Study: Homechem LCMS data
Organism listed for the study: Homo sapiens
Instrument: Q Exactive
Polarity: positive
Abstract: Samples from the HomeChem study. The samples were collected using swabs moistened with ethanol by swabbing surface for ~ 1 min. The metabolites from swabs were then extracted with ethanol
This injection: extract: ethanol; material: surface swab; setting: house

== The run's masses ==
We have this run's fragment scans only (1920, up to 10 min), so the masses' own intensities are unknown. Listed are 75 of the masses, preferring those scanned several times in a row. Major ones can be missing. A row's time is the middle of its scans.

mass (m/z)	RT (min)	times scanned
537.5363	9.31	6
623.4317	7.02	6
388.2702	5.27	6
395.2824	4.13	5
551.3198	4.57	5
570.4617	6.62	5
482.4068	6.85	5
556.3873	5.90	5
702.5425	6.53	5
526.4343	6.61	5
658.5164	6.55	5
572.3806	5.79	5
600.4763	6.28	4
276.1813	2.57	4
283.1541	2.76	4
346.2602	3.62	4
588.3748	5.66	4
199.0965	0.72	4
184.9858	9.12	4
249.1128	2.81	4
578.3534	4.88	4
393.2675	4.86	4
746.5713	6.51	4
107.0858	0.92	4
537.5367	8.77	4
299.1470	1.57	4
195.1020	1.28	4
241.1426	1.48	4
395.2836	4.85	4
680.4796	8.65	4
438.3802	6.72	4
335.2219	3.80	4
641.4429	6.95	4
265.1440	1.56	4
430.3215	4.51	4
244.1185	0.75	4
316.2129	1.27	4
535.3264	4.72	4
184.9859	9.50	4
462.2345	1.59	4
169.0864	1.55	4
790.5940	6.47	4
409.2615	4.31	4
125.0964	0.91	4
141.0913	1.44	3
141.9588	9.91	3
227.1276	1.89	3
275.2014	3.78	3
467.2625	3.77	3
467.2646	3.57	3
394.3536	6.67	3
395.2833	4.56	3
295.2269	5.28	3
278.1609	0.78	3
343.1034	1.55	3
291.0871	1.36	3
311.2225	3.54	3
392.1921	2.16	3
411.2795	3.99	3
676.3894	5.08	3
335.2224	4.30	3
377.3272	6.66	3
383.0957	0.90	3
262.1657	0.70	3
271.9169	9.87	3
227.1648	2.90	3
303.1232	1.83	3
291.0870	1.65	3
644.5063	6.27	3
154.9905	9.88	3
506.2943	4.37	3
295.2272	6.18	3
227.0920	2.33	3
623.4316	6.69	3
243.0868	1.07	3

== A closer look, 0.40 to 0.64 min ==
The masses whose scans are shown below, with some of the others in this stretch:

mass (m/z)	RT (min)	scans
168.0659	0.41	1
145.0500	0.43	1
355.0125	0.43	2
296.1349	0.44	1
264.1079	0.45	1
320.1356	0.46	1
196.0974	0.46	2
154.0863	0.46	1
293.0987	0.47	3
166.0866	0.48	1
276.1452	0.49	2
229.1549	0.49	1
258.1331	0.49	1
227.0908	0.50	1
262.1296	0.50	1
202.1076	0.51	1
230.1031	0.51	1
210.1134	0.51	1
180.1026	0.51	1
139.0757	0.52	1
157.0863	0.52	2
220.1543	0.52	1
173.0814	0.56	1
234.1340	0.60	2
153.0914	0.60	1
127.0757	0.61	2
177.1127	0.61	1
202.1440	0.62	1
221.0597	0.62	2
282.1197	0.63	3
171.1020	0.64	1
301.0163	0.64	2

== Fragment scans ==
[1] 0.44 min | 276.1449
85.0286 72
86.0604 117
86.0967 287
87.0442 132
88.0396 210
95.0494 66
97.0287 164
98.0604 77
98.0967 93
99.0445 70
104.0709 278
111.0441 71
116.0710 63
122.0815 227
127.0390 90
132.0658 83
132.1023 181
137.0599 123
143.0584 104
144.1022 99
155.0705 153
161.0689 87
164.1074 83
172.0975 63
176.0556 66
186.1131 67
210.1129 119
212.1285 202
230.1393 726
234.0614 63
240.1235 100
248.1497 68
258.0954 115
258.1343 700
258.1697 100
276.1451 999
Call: Ion C12H22NO6+, likely [M+H]+ of C12H21NO6; structure open. Estimated probability 0.84.
Annotated peaks: m/z 276.1451 precursor; m/z 258.1343 C12H20NO5+; m/z 248.1497 C11H22NO5+; m/z 240.1235 C12H18NO4+; m/z 230.1393 C11H20NO4+; m/z 212.1285 C11H18NO3+; m/z 210.1129 C11H16NO3+; m/z 186.1131 C9H16NO3+; m/z 176.0556 C6H10NO5+; m/z 172.0975 C8H14NO3+; m/z 164.1074 C10H14NO+; m/z 155.0705 C8H11O3+; m/z 144.1022 C7H14NO2+; m/z 137.0599 C8H9O2+; m/z 132.1023 C6H14NO2+; m/z 132.0658 C5H10NO3+; m/z 127.0390 C6H7O3+; m/z 122.0815 C4H12NO3+; m/z 116.0710 C5H10NO2+; m/z 111.0441 C6H7O2+; m/z 104.0709 C4H10NO2+; m/z 99.0445 C5H7O2+; m/z 98.0967 C6H12N+; m/z 98.0604 C5H8NO+; m/z 97.0287 C5H5O2+; m/z 95.0494 C6H7O+; m/z 88.0396 C3H6NO2+; m/z 87.0442 C4H7O2+; m/z 86.0967 C5H12N+; m/z 86.0604 C4H8NO+; m/z 85.0286 C4H5O2+

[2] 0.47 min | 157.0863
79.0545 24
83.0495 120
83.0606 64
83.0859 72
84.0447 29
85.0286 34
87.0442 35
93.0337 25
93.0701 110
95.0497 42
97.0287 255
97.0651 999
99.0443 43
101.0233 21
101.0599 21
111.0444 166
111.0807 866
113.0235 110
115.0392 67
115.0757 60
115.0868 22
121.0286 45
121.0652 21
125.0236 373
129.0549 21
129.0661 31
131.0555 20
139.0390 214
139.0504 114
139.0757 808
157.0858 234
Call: The ion is C8H13O3+. Estimated probability 1.00.
Annotated peaks: m/z 157.0858 precursor; m/z 139.0757 C8H11O2+; m/z 115.0757 C6H11O2+; m/z 115.0392 C5H7O3+; m/z 113.0235 C5H5O3+; m/z 111.0807 C7H11O+; m/z 111.0444 C6H7O2+; m/z 99.0443 C5H7O2+; m/z 97.0651 C6H9O+; m/z 97.0287 C5H5O2+; m/z 95.0497 C6H7O+; m/z 93.0701 C7H9+; m/z 83.0859 C6H11+; m/z 83.0495 C5H7O+

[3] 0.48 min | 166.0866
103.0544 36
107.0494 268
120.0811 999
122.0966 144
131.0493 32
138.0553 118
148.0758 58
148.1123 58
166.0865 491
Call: The ion is C9H12NO2+. Estimated probability 1.00. Likely class: Carboxylic acids and derivatives.
Annotated peaks: m/z 166.0865 precursor; m/z 148.0758 C9H10NO+; m/z 138.0553 C7H8NO2+; m/z 122.0966 C8H12N+; m/z 120.0811 C8H10N+; m/z 107.0494 C7H7O+

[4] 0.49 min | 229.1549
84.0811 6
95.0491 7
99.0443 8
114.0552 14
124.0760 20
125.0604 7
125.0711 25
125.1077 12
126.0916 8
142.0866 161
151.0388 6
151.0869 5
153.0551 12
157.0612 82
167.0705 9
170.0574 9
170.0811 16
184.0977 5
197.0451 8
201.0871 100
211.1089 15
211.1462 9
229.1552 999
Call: Tentative composition C11H21N2O3+. Estimated probability 0.50.
Annotated peaks: m/z 229.1552 precursor; m/z 170.0811 C8H12NO3+; m/z 157.0612 C6H9N2O3+; m/z 142.0866 C7H12NO2+; m/z 126.0916 C7H12NO+; m/z 125.0711 C6H9N2O+; m/z 125.0604 C7H9O2+; m/z 124.0760 C7H10NO+; m/z 114.0552 C5H8NO2+; m/z 99.0443 C5H7O2+; m/z 95.0491 C6H7O+

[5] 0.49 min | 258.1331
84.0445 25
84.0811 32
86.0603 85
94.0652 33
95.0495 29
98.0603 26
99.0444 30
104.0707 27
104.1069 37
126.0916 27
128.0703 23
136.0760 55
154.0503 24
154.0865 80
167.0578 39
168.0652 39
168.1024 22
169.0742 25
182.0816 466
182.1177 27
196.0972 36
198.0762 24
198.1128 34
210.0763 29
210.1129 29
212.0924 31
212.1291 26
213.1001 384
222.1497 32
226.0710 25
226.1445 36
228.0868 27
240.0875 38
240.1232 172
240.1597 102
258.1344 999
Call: Ion C12H20NO5+, likely [M+H]+ of C12H19NO5; structure open. Estimated probability 0.93.
Annotated peaks: m/z 258.1344 precursor; m/z 240.1232 C12H18NO4+; m/z 228.0868 C10H14NO5+; m/z 213.1001 C10H15NO4+•; m/z 212.1291 C11H18NO3+; m/z 212.0924 C10H14NO4+; m/z 210.1129 C11H16NO3+; m/z 210.0763 C10H12NO4+; m/z 198.1128 C10H16NO3+; m/z 198.0762 C9H12NO4+; m/z 196.0972 C10H14NO3+; m/z 182.1177 C10H16NO2+; m/z 182.0816 C9H12NO3+; m/z 168.1024 C9H14NO2+; m/z 168.0652 C8H10NO3+; m/z 154.0865 C8H12NO2+; m/z 154.0503 C7H8NO3+; m/z 136.0760 C8H10NO+; m/z 128.0703 C6H10NO2+; m/z 126.0916 C7H12NO+; m/z 104.1069 C5H14NO+; m/z 104.0707 C4H10NO2+; m/z 99.0444 C5H7O2+; m/z 98.0603 C5H8NO+; m/z 95.0495 C6H7O+; m/z 94.0652 C6H8N+; m/z 86.0603 C4H8NO+; m/z 84.0811 C5H10N+; m/z 84.0445 C4H6NO+

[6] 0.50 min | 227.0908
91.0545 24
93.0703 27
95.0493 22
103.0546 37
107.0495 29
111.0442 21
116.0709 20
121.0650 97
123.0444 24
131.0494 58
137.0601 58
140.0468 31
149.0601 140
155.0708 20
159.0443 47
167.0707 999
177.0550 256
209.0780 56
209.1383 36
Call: Ion C11H15O5+, likely [M+H]+ of C11H14O5; structure open. Estimated probability 0.97.
Annotated peaks: m/z 177.0550 C10H9O3+; m/z 167.0707 C9H11O3+; m/z 159.0443 C10H7O2+; m/z 149.0601 C9H9O2+; m/z 137.0601 C8H9O2+; m/z 131.0494 C9H7O+; m/z 121.0650 C8H9O+

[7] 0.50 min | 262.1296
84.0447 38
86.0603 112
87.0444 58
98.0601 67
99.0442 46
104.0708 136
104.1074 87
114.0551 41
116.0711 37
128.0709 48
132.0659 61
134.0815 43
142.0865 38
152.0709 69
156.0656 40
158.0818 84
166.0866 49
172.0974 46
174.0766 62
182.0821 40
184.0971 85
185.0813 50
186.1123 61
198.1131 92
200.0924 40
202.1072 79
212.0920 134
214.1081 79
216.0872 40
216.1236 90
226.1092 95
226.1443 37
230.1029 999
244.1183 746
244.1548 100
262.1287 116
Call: Tentative composition C11H20NO6+. Estimated probability 0.77.
Annotated peaks: m/z 262.1287 precursor; m/z 244.1183 C11H18NO5+; m/z 230.1029 C10H16NO5+; m/z 216.1236 C10H18NO4+; m/z 216.0872 C9H14NO5+; m/z 214.1081 C10H16NO4+; m/z 212.0920 C10H14NO4+; m/z 202.1072 C9H16NO4+; m/z 200.0924 C9H14NO4+; m/z 198.1131 C10H16NO3+; m/z 186.1123 C9H16NO3+; m/z 185.0813 C9H13O4+; m/z 184.0971 C9H14NO3+; m/z 182.0821 C9H12NO3+; m/z 174.0766 C7H12NO4+; m/z 172.0974 C8H14NO3+; m/z 166.0866 C9H12NO2+; m/z 158.0818 C7H12NO3+; m/z 156.0656 C7H10NO3+; m/z 152.0709 C8H10NO2+; m/z 134.0815 C5H12NO3+; m/z 132.0659 C5H10NO3+; m/z 128.0709 C6H10NO2+; m/z 114.0551 C5H8NO2+; m/z 104.1074 C5H14NO+; m/z 104.0708 C4H10NO2+; m/z 99.0442 C5H7O2+; m/z 98.0601 C5H8NO+; m/z 87.0444 C4H7O2+; m/z 86.0603 C4H8NO+

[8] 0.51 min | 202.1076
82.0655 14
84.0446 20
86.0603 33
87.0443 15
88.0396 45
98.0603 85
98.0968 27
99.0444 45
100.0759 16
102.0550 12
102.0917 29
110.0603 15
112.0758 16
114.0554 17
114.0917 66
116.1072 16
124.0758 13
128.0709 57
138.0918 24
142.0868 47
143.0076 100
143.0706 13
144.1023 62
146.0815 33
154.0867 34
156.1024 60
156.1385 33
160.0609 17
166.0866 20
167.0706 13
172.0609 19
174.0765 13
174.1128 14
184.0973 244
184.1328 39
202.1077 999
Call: The ion is C9H16NO4+. Estimated probability 1.00.
Annotated peaks: m/z 202.1077 precursor; m/z 184.0973 C9H14NO3+; m/z 174.1128 C8H16NO3+; m/z 174.0765 C7H12NO4+; m/z 172.0609 C7H10NO4+; m/z 167.0706 C9H11O3+; m/z 166.0866 C9H12NO2+; m/z 160.0609 C6H10NO4+; m/z 156.1024 C8H14NO2+; m/z 154.0867 C8H12NO2+; m/z 146.0815 C6H12NO3+; m/z 144.1023 C7H14NO2+; m/z 143.0706 C7H11O3+; m/z 142.0868 C7H12NO2+; m/z 138.0918 C8H12NO+; m/z 128.0709 C6H10NO2+; m/z 124.0758 C7H10NO+; m/z 116.1072 C6H14NO+; m/z 114.0917 C6H12NO+; m/z 114.0554 C5H8NO2+; m/z 112.0758 C6H10NO+; m/z 110.0603 C6H8NO+; m/z 102.0917 C5H12NO+; m/z 102.0550 C4H8NO2+; m/z 100.0759 C5H10NO+; m/z 99.0444 C5H7O2+; m/z 98.0968 C6H12N+; m/z 98.0603 C5H8NO+; m/z 88.0396 C3H6NO2+; m/z 87.0443 C4H7O2+; m/z 86.0603 C4H8NO+; m/z 84.0446 C4H6NO+; m/z 82.0655 C5H8N+

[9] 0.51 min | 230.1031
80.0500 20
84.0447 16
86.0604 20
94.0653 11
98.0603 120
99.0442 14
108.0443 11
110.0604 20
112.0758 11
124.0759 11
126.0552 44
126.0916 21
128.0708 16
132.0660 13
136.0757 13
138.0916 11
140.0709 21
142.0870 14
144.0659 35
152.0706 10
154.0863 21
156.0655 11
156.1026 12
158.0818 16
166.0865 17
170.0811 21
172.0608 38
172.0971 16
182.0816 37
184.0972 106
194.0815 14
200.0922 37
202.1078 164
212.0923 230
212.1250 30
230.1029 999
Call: The ion is C10H16NO5+. Estimated probability 0.95.
Annotated peaks: m/z 230.1029 precursor; m/z 212.0923 C10H14NO4+; m/z 202.1078 C9H16NO4+; m/z 200.0922 C9H14NO4+; m/z 194.0815 C10H12NO3+; m/z 184.0972 C9H14NO3+; m/z 182.0816 C9H12NO3+; m/z 172.0971 C8H14NO3+; m/z 172.0608 C7H10NO4+; m/z 170.0811 C8H12NO3+; m/z 166.0865 C9H12NO2+; m/z 158.0818 C7H12NO3+; m/z 156.1026 C8H14NO2+; m/z 156.0655 C7H10NO3+; m/z 154.0863 C8H12NO2+; m/z 152.0706 C8H10NO2+; m/z 144.0659 C6H10NO3+; m/z 142.0870 C7H12NO2+; m/z 140.0709 C7H10NO2+; m/z 138.0916 C8H12NO+; m/z 136.0757 C8H10NO+; m/z 132.0660 C5H10NO3+; m/z 128.0708 C6H10NO2+; m/z 126.0916 C7H12NO+; m/z 126.0552 C6H8NO2+; m/z 124.0759 C7H10NO+; m/z 112.0758 C6H10NO+; m/z 110.0604 C6H8NO+; m/z 108.0443 C6H6NO+; m/z 99.0442 C5H7O2+; m/z 98.0603 C5H8NO+; m/z 94.0653 C6H8N+; m/z 86.0604 C4H8NO+; m/z 84.0447 C4H6NO+; m/z 80.0500 C5H6N+

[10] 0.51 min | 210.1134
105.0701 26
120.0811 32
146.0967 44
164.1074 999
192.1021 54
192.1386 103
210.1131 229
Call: Tentatively 2-(2-hydroxyethylamino)-3-phenylpropanoic acid, O=C(O)C(Cc1ccccc1)NCCO (C11H15NO3, [M+H]+). Estimated probability 0.68. Likely class: Carboxylic acids and derivatives.
Annotated peaks: m/z 210.1131 precursor; m/z 192.1021 C11H14NO2+; m/z 164.1074 C10H14NO+; m/z 146.0967 C10H12N+
Structure candidates for C11H15NO3 [M+H]+, most likely first: 2-(2-hydroxyethylamino)-3-phenylpropanoic acid, O=C(O)C(Cc1ccccc1)NCCO (0.68); other (0.32)

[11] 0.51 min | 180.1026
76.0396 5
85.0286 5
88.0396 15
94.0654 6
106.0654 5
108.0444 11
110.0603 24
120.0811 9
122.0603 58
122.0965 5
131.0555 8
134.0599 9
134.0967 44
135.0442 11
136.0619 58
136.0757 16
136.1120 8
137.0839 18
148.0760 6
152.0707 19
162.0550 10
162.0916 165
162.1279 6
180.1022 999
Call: Ion C10H14NO2+, likely [M+H]+ of C10H13NO2; structure open. Estimated probability 0.75.
Annotated peaks: m/z 180.1022 precursor; m/z 162.0916 C10H12NO+; m/z 152.0707 C8H10NO2+; m/z 137.0839 C8H11NO+•; m/z 136.1120 C9H14N+; m/z 136.0757 C8H10NO+; m/z 135.0442 C8H7O2+; m/z 134.0967 C9H12N+; m/z 134.0599 C8H8NO+; m/z 122.0603 C7H8NO+; m/z 120.0811 C8H10N+; m/z 110.0603 C6H8NO+; m/z 108.0444 C6H6NO+; m/z 88.0396 C3H6NO2+
Structure candidates for C10H13NO2 [M+H]+, most likely first: Maltoxazine, O=C1CCC2=C1N1CCCC1OC2 (0.06); CC(O)=C1CC(=O)C2=C1CCCN2 (0.04); other (0.90)

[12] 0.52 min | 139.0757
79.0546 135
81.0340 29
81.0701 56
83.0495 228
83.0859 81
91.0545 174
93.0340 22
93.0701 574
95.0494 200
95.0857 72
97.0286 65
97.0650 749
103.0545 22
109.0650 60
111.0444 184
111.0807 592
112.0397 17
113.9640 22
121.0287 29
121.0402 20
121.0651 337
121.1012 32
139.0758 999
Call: The ion is C8H11O2+. Estimated probability 1.00.
Annotated peaks: m/z 139.0758 precursor; m/z 121.0651 C8H9O+; m/z 111.0807 C7H11O+; m/z 111.0444 C6H7O2+; m/z 109.0650 C7H9O+; m/z 97.0650 C6H9O+; m/z 97.0286 C5H5O2+; m/z 95.0857 C7H11+; m/z 95.0494 C6H7O+; m/z 93.0701 C7H9+; m/z 91.0545 C7H7+; m/z 83.0859 C6H11+; m/z 83.0495 C5H7O+; m/z 81.0701 C6H9+; m/z 79.0546 C6H7+

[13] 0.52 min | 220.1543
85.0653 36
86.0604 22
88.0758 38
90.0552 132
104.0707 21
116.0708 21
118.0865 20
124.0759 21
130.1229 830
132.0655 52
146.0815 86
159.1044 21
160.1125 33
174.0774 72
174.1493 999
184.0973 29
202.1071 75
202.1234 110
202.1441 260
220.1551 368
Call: Ion C10H22NO4+, likely [M+H]+ of C10H21NO4; structure open. Estimated probability 0.83. Likely class: Carboxylic acids and derivatives.
Annotated peaks: m/z 220.1551 precursor; m/z 202.1441 C10H20NO3+; m/z 174.1493 C9H20NO2+; m/z 146.0815 C6H12NO3+; m/z 132.0655 C5H10NO3+; m/z 130.1229 C7H16NO+; m/z 90.0552 C3H8NO2+
Structure candidates for C10H21NO4 [M+H]+, most likely first: CC(C)CC(C(=O)O)N(CCO)CCO (in silico) (0.13); CCC(C)C(C(=O)O)N(CCO)CCO (in silico) (0.04); other (0.83)

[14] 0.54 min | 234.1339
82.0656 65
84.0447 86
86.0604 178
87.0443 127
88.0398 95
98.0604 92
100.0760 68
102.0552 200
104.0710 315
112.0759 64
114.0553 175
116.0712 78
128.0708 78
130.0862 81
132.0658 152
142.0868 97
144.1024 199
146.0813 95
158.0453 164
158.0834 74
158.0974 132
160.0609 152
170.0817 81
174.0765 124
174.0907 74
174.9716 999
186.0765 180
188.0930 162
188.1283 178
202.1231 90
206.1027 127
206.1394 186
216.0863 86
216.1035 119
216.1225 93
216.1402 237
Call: Ion C10H20NO5+, likely [M+H]+ of C10H19NO5; structure open. This scan alone may not settle the call. Estimated probability 0.78.
Annotated peaks: m/z 216.1225 C10H18NO4+; m/z 206.1394 C9H20NO4+; m/z 206.1027 C8H16NO5+; m/z 188.1283 C9H18NO3+; m/z 188.0930 C8H14NO4+; m/z 186.0765 C8H12NO4+; m/z 174.0765 C7H12NO4+; m/z 170.0817 C8H12NO3+; m/z 160.0609 C6H10NO4+; m/z 146.0813 C6H12NO3+; m/z 144.1024 C7H14NO2+; m/z 142.0868 C7H12NO2+; m/z 132.0658 C5H10NO3+; m/z 130.0862 C6H12NO2+; m/z 128.0708 C6H10NO2+; m/z 116.0712 C5H10NO2+; m/z 114.0553 C5H8NO2+; m/z 112.0759 C6H10NO+; m/z 104.0710 C4H10NO2+; m/z 102.0552 C4H8NO2+; m/z 100.0760 C5H10NO+; m/z 98.0604 C5H8NO+; m/z 88.0398 C3H6NO2+; m/z 87.0443 C4H7O2+; m/z 86.0604 C4H8NO+; m/z 84.0447 C4H6NO+; m/z 82.0656 C5H8N+
Structure candidates for C10H19NO5 [M+H]+, most likely first: Hopantenic acid, CC(C)(CO)C(O)C(=O)NCCCC(=O)O (0.09); CC(O)C(NC(=O)CCCCCO)C(=O)O (in silico) (0.05); other (0.86)

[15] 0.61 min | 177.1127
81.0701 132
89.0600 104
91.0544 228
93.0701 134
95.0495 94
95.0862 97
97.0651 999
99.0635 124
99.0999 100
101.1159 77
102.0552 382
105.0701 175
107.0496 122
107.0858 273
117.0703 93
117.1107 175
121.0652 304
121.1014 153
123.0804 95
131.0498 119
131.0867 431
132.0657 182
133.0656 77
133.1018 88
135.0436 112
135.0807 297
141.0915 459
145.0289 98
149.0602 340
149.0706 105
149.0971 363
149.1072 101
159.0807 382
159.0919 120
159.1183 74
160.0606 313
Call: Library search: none. No formula scored well. Neutral losses: 2 H2O to 141.0915. By mass alone: 149.1072 C9H13N2+, 132.0657 C5H10NO3+, 102.0552 C4H8NO2+, 89.0600 C4H9O2+.

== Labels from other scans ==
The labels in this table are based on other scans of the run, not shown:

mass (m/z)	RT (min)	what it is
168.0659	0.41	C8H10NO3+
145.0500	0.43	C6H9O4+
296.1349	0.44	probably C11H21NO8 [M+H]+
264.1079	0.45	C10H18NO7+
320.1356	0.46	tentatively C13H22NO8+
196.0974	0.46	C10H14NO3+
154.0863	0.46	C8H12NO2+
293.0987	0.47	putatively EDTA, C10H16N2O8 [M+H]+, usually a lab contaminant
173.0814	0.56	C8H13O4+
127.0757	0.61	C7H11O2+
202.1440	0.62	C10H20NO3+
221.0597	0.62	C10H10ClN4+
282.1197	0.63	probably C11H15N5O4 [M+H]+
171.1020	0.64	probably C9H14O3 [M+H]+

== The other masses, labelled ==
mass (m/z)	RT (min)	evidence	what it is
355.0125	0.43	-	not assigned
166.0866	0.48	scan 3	C9H12NO2+
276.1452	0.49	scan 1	probably C12H21NO6 [M+H]+
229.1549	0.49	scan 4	tentatively C11H21N2O3+
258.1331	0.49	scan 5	probably C12H19NO5 [M+H]+
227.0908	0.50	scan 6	probably C11H14O5 [M+H]+
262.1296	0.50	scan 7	tentatively C11H20NO6+
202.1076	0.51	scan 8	C9H16NO4+
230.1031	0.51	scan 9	C10H16NO5+
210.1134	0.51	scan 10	tentatively 2-(2-hydroxyethylamino)-3-phenylpropanoic acid, C11H15NO3 [M+H]+
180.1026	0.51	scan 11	probably C10H13NO2 [M+H]+
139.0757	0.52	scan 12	C8H11O2+
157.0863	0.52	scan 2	C8H13O3+
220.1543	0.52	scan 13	probably C10H21NO4 [M+H]+
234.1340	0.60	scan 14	probably C10H19NO5 [M+H]+
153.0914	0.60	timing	probably [M+H-H2O]+ of the molecule that gives 171.1020 (C9H14O3)
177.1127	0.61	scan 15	not assigned
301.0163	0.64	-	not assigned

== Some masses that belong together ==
- At 0.64 min, 2 masses probably come from one molecule, C9H14O3: 171.1020 [M+H]+ and 153.0914 [M+H-H2O]+.